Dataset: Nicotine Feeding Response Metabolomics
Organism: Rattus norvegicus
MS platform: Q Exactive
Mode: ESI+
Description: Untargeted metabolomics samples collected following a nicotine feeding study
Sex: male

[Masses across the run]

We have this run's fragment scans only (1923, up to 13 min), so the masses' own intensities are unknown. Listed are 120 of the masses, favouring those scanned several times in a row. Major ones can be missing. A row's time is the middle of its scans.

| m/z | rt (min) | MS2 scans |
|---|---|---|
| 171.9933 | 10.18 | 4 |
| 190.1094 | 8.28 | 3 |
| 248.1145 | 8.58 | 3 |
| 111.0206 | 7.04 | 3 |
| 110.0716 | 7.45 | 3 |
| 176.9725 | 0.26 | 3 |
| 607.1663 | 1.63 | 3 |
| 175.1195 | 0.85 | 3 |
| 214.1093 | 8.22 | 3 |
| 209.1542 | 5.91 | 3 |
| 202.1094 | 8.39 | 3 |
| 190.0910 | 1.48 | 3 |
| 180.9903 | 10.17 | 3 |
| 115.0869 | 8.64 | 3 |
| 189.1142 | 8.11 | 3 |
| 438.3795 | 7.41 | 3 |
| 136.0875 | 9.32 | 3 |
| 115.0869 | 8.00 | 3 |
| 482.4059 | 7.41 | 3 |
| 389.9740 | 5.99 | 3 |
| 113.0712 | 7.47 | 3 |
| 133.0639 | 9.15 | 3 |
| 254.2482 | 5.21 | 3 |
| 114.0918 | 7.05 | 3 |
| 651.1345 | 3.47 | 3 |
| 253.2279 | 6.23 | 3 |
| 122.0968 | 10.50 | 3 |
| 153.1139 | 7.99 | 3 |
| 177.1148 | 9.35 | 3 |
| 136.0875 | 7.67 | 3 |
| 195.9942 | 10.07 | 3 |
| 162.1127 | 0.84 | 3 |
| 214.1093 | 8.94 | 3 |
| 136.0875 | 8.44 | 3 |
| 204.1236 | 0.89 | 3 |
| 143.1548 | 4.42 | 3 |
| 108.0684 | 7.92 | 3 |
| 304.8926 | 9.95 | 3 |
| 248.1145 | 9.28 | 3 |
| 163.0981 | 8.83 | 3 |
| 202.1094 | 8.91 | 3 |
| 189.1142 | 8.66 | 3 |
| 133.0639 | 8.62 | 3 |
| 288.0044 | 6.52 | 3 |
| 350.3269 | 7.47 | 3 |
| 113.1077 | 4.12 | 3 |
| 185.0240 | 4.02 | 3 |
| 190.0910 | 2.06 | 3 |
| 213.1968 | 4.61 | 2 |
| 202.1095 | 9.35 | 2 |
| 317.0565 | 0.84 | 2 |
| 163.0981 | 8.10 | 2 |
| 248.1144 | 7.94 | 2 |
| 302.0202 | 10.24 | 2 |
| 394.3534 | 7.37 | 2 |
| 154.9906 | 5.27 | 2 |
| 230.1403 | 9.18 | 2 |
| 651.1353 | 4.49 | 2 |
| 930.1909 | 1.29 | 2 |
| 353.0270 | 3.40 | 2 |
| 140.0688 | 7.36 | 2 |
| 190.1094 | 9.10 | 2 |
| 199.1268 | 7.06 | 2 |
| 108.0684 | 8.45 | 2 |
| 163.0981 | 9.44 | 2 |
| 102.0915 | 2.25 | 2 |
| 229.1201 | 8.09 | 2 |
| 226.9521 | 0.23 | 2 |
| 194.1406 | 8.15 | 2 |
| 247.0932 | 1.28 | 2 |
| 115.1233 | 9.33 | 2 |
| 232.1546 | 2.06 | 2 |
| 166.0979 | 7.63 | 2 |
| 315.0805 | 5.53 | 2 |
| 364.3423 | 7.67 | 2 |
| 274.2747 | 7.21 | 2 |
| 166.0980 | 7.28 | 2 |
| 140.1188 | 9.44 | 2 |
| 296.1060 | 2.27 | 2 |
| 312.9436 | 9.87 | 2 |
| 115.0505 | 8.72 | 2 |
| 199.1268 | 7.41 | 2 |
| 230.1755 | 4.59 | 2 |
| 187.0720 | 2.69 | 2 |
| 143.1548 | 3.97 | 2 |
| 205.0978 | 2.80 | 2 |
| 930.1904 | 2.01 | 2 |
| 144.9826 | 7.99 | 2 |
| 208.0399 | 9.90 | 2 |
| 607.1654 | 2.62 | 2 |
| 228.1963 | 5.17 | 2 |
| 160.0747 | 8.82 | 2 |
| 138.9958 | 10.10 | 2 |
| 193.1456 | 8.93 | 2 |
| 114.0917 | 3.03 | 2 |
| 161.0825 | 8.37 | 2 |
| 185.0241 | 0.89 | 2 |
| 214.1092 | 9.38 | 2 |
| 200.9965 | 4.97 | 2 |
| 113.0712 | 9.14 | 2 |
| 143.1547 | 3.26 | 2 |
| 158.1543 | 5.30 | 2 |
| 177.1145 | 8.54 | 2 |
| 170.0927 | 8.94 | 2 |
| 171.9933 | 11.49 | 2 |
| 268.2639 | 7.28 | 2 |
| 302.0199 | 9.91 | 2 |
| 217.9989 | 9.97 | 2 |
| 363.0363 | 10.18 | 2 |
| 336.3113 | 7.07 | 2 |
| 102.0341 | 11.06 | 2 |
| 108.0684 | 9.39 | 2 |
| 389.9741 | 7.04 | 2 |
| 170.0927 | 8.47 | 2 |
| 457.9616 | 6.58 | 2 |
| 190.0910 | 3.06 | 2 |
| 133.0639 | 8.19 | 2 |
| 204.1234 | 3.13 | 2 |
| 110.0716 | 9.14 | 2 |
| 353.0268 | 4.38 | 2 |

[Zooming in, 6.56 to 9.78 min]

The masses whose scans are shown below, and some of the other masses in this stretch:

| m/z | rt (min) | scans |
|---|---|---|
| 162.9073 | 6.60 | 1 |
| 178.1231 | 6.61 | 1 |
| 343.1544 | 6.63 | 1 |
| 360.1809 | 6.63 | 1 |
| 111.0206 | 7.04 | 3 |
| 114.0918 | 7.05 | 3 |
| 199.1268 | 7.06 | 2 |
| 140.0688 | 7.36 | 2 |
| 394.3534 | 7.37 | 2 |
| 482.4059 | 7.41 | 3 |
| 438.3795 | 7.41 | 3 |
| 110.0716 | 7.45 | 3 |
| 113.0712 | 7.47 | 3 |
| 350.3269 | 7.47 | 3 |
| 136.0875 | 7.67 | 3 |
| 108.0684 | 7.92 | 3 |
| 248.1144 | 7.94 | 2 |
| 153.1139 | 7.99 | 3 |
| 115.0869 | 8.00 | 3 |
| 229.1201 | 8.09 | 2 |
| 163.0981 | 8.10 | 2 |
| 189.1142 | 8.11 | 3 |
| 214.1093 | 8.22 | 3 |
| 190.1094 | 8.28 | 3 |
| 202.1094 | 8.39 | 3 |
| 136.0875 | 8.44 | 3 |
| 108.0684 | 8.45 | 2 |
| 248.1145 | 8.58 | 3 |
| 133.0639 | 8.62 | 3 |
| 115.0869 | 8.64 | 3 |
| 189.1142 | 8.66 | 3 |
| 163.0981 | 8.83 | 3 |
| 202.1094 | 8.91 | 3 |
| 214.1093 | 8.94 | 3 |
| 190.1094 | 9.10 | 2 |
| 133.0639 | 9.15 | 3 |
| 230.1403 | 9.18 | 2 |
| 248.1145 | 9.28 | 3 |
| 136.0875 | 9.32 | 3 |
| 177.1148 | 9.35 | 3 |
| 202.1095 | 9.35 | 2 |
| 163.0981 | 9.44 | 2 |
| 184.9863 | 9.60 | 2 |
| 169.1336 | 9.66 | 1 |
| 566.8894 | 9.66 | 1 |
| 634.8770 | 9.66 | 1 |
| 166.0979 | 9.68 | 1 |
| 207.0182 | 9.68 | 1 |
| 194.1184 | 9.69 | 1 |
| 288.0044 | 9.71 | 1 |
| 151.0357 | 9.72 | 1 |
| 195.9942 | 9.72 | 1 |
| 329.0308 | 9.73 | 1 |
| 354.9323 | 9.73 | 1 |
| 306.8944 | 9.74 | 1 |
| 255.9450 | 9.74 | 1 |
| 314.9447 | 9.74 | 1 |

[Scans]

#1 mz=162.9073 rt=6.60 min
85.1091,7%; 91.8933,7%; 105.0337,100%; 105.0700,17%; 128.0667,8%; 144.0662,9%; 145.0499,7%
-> No confident match or formula.

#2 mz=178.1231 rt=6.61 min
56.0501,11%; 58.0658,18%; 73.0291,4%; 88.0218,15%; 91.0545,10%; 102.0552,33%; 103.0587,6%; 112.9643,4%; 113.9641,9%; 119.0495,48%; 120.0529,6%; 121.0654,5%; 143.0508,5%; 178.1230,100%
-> Ion C11H16NO+, likely [M+H]+ of C11H15NO; structure open. This scan alone may not settle the call. Confidence 0.85.
Peaks: 178.1230 C11H16NO+ precursor; 121.0654 C8H9O+; 119.0495 C8H7O+; 91.0545 C7H7+; 58.0658 C3H8N+; 56.0501 C3H6N+

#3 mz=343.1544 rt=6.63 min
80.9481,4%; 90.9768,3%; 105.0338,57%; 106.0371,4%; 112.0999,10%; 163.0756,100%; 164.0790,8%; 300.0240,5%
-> Best ion formula, uncertain: C20H23O5+. This ion alone may not settle the call. Confidence 0.89.
Peaks: 163.0756 C10H11O2+; 105.0338 C7H5O+

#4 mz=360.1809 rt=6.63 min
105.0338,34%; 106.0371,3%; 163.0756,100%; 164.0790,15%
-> [M+NH4]+ of C20H22O5; best candidate, uncertain: Di(propylene glycol) dibenzoate, CC(COCC(C)OC(=O)c1ccccc1)OC(=O)c1ccccc1. Confidence 0.63. Class: Benzene and substituted derivatives.
Chance of each structure for C20H22O5 [M+NH4]+: 0.63 Di(propylene glycol) dibenzoate, CC(COCC(C)OC(=O)c1ccccc1)OC(=O)c1ccccc1; 0.14 2-(2-benzoyloxypropoxy)propyl benzoate, CC(COC(=O)c1ccccc1)OCC(C)OC(=O)c1ccccc1; 0.06 2-(1-benzoyloxypropan-2-yloxy)propyl benzoate, CC(COC(=O)c1ccccc1)OC(C)COC(=O)c1ccccc1; 0.04 3-(3-benzoyloxypropoxy)propyl benzoate, O=C(OCCCOCCCOC(=O)c1ccccc1)c1ccccc1; 0.13 none of these
Peaks: 163.0756 C10H11O2+; 105.0338 C7H5O+

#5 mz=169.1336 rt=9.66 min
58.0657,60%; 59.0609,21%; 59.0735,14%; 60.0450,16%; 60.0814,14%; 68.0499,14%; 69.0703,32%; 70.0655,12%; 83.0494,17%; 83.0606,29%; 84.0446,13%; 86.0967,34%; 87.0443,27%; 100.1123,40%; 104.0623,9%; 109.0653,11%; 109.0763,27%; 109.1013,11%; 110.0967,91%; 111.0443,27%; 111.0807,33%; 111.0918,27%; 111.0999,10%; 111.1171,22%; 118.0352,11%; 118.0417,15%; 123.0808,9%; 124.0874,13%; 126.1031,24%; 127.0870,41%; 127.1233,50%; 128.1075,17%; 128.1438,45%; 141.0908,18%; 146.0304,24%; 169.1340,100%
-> Ion C9H17N2O+, likely [M+H]+ of C9H16N2O; structure open. Confidence 0.81.
Peaks: 169.1340 C9H17N2O+ precursor; 128.1075 C7H14NO+; 127.1233 C7H15N2+; 127.0870 C6H11N2O+; 123.0808 C8H11O+; 111.1171 C8H15+; 111.0918 C6H11N2+; 111.0807 C7H11O+; 110.0967 C7H12N+; 109.1013 C8H13+; 109.0763 C6H9N2+; 109.0653 C7H9O+; 100.1123 C6H14N+; 86.0967 C5H12N+; 84.0446 C4H6NO+; 83.0606 C4H7N2+; 83.0494 C5H7O+; 70.0655 C4H8N+; 69.0703 C5H9+; 68.0499 C4H6N+; 60.0814 C3H10N+; 60.0450 C2H6NO+; 59.0609 C2H7N2+; 58.0657 C3H8N+

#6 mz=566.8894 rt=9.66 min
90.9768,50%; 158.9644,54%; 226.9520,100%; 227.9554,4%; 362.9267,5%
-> Reads as salt cluster ion. Confidence 0.80.

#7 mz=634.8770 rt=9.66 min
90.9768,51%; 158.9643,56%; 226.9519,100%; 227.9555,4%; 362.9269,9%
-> Reads as salt cluster ion. Confidence 0.80.

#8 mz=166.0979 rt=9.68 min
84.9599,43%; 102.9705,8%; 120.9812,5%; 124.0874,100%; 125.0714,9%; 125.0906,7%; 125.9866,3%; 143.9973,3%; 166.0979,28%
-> Ion C8H12N3O+, likely [M+H]+ of C8H11N3O; structure open. Confidence 0.77.
Peaks: 166.0979 C8H12N3O+ precursor; 125.0714 C6H9N2O+; 124.0874 C6H10N3+

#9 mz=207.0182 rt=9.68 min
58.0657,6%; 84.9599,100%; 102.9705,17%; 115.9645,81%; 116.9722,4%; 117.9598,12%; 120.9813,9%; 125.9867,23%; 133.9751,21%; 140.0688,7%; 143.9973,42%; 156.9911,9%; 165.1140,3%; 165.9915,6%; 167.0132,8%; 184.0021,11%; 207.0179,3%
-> Reads as inorganic or metal-containing ion. Confidence 0.80.

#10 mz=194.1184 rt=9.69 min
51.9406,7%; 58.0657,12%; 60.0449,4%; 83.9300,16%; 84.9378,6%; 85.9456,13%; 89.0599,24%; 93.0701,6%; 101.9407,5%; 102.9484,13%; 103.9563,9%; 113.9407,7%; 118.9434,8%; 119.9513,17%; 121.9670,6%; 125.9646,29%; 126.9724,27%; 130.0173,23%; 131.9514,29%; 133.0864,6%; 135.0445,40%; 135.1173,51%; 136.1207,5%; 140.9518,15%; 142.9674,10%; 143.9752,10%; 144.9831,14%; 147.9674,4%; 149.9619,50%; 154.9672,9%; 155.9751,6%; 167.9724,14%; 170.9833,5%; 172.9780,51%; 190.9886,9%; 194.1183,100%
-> Best ion formula, uncertain: C11H16NO2+. This scan alone may not settle the call. Much of the strong signal is not assigned to this ion.

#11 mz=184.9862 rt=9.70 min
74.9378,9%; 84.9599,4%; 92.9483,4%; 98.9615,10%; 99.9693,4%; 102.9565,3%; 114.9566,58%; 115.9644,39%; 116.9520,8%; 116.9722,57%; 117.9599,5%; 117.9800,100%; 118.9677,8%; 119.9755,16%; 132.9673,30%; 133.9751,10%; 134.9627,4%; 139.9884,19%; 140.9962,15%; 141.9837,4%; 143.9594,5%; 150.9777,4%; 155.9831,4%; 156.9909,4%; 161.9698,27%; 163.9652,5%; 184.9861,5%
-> Reads as inorganic or metal-containing ion. Confidence 0.80.

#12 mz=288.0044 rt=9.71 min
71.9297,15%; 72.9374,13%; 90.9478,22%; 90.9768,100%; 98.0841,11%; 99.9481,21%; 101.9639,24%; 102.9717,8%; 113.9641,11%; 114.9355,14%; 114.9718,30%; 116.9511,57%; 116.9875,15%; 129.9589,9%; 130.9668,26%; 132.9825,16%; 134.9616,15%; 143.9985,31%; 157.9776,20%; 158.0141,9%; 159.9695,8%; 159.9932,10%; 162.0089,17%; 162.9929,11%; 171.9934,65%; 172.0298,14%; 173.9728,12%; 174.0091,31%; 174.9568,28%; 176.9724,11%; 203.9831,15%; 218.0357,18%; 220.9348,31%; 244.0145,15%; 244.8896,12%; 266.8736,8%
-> Reads as inorganic or metal-containing ion. Confidence 0.80.

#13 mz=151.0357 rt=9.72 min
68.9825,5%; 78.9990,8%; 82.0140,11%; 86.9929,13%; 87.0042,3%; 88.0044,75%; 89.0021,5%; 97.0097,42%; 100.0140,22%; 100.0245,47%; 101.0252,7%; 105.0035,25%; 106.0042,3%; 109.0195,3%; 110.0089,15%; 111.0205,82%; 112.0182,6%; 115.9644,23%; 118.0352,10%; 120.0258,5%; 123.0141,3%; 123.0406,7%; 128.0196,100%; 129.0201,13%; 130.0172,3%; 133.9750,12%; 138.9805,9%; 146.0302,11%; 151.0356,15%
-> Likely magnesium adduct ion: MgC5H7N2O2+. This scan alone may not settle the call. Confidence 0.77.

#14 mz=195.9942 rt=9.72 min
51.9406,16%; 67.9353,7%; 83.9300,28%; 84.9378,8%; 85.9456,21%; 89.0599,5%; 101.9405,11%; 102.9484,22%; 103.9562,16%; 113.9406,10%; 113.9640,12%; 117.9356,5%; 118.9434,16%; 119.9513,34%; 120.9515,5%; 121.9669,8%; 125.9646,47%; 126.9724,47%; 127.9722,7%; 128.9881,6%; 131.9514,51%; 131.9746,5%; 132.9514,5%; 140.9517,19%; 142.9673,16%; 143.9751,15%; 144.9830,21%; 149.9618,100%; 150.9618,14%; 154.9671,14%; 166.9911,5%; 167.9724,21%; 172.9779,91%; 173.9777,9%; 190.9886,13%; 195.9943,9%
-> Reads as inorganic or metal-containing ion. Confidence 0.80.

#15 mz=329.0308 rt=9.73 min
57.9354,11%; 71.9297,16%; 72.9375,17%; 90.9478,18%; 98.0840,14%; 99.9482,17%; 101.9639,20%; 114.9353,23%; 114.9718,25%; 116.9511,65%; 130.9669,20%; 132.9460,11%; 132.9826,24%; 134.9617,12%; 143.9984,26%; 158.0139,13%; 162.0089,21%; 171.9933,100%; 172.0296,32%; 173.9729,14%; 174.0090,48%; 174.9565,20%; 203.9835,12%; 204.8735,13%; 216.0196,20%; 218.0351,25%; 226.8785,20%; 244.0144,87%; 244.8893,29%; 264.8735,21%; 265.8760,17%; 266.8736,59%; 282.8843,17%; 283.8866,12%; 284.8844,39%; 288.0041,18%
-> Reads as inorganic or metal-containing ion. Confidence 0.80.

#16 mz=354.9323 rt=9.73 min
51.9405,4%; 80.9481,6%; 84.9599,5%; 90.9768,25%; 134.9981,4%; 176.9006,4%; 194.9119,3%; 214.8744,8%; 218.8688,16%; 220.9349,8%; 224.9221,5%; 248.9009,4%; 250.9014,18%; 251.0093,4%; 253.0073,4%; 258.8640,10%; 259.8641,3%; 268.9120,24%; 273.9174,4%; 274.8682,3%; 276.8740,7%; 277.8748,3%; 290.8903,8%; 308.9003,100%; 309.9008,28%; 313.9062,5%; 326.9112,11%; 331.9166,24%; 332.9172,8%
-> Reads as inorganic or metal-containing ion. Confidence 0.80.

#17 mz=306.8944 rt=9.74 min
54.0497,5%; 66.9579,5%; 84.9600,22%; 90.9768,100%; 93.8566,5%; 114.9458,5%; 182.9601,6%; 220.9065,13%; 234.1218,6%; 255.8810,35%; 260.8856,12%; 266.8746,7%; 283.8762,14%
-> Reads as inorganic or metal-containing ion. Confidence 0.80.

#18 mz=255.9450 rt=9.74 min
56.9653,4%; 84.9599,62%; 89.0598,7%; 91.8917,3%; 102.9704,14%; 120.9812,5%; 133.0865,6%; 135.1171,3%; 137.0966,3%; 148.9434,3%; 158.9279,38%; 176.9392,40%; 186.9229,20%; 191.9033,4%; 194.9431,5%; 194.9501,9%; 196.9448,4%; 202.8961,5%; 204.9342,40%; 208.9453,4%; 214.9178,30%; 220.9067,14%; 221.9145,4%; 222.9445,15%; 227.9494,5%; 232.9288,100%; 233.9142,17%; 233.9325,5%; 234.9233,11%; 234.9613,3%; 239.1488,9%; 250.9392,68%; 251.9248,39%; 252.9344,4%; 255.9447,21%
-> Reads as inorganic or metal-containing ion. Confidence 0.80.

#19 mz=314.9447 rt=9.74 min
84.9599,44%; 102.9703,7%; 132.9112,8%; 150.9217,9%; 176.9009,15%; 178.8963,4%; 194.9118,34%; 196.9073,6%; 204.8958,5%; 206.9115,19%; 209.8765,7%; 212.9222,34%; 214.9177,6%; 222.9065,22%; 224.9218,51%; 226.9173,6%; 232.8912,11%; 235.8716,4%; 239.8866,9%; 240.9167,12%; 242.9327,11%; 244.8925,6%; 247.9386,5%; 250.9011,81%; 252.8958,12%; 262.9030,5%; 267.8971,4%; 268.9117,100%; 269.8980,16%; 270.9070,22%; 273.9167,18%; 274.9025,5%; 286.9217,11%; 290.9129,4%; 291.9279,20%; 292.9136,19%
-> Reads as inorganic or metal-containing ion. Confidence 0.80.

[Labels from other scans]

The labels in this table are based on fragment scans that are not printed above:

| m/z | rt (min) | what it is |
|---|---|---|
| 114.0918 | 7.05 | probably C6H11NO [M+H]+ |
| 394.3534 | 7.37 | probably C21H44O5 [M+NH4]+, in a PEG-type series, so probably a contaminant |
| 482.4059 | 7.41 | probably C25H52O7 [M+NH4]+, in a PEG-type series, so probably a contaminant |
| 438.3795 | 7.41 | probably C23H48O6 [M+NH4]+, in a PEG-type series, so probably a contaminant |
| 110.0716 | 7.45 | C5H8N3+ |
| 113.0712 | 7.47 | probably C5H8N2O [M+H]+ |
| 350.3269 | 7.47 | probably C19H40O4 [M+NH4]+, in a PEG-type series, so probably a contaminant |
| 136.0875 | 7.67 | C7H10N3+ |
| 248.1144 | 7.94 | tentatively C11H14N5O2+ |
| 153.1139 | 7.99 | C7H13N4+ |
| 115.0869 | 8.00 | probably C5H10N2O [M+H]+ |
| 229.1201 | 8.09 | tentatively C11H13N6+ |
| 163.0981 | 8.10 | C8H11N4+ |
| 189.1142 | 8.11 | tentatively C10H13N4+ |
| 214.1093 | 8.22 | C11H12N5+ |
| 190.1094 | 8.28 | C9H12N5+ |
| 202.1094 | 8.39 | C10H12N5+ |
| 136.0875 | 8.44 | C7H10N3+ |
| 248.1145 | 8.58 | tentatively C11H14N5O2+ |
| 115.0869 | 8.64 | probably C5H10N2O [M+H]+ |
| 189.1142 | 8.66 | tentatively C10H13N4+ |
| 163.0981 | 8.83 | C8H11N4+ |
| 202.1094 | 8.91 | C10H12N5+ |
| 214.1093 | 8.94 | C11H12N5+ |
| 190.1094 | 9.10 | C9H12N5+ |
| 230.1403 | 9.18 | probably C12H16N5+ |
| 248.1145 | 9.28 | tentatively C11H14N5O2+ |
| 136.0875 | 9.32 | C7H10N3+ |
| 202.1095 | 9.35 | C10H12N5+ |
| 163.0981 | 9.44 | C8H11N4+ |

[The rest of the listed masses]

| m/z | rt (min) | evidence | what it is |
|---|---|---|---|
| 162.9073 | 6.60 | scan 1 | unknown |
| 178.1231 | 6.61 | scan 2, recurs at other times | probably C11H15NO [M+H]+ (perhaps background, or a peak's tail) |
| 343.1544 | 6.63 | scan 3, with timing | probably [M+H]+ of the molecule that gives 360.1809 (tentatively Di(propylene glycol) dibenzoate), usually a lab contaminant |
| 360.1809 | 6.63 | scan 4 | tentatively Di(propylene glycol) dibenzoate, C20H22O5 [M+NH4]+, usually a lab contaminant |
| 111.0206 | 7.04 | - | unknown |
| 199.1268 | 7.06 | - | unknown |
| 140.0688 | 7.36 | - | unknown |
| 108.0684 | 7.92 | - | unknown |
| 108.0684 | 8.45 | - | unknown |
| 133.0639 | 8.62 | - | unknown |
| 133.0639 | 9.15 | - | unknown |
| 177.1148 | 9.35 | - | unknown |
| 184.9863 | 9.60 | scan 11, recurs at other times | probably an inorganic or metal-containing ion (perhaps background, or a peak's tail) |
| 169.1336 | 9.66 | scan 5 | probably C9H16N2O [M+H]+ |
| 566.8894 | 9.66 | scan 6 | probably a salt cluster ion |
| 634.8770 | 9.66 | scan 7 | probably a salt cluster ion |
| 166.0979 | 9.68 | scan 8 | probably C8H11N3O [M+H]+ |
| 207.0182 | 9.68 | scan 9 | probably an inorganic or metal-containing ion |
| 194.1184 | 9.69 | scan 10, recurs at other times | tentatively C11H16NO2+ (the spectrum may be mixed) (perhaps background, or a peak's tail) |
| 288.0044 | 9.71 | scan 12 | probably an inorganic or metal-containing ion |
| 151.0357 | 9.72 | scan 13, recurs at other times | probably a magnesium adduct ion (perhaps background, or a peak's tail) |
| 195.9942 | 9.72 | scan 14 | probably an inorganic or metal-containing ion |
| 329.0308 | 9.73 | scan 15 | probably an inorganic or metal-containing ion |
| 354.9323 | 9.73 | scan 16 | probably an inorganic or metal-containing ion |
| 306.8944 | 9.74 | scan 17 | probably an inorganic or metal-containing ion |
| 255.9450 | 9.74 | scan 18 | probably an inorganic or metal-containing ion |
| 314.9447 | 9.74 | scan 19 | probably an inorganic or metal-containing ion |

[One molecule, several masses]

- At 6.63 min, 2 masses probably come from one molecule, tentatively Di(propylene glycol) dibenzoate (C20H22O5), usually a lab contaminant: 360.1809 [M+NH4]+ and 343.1544 [M+H]+.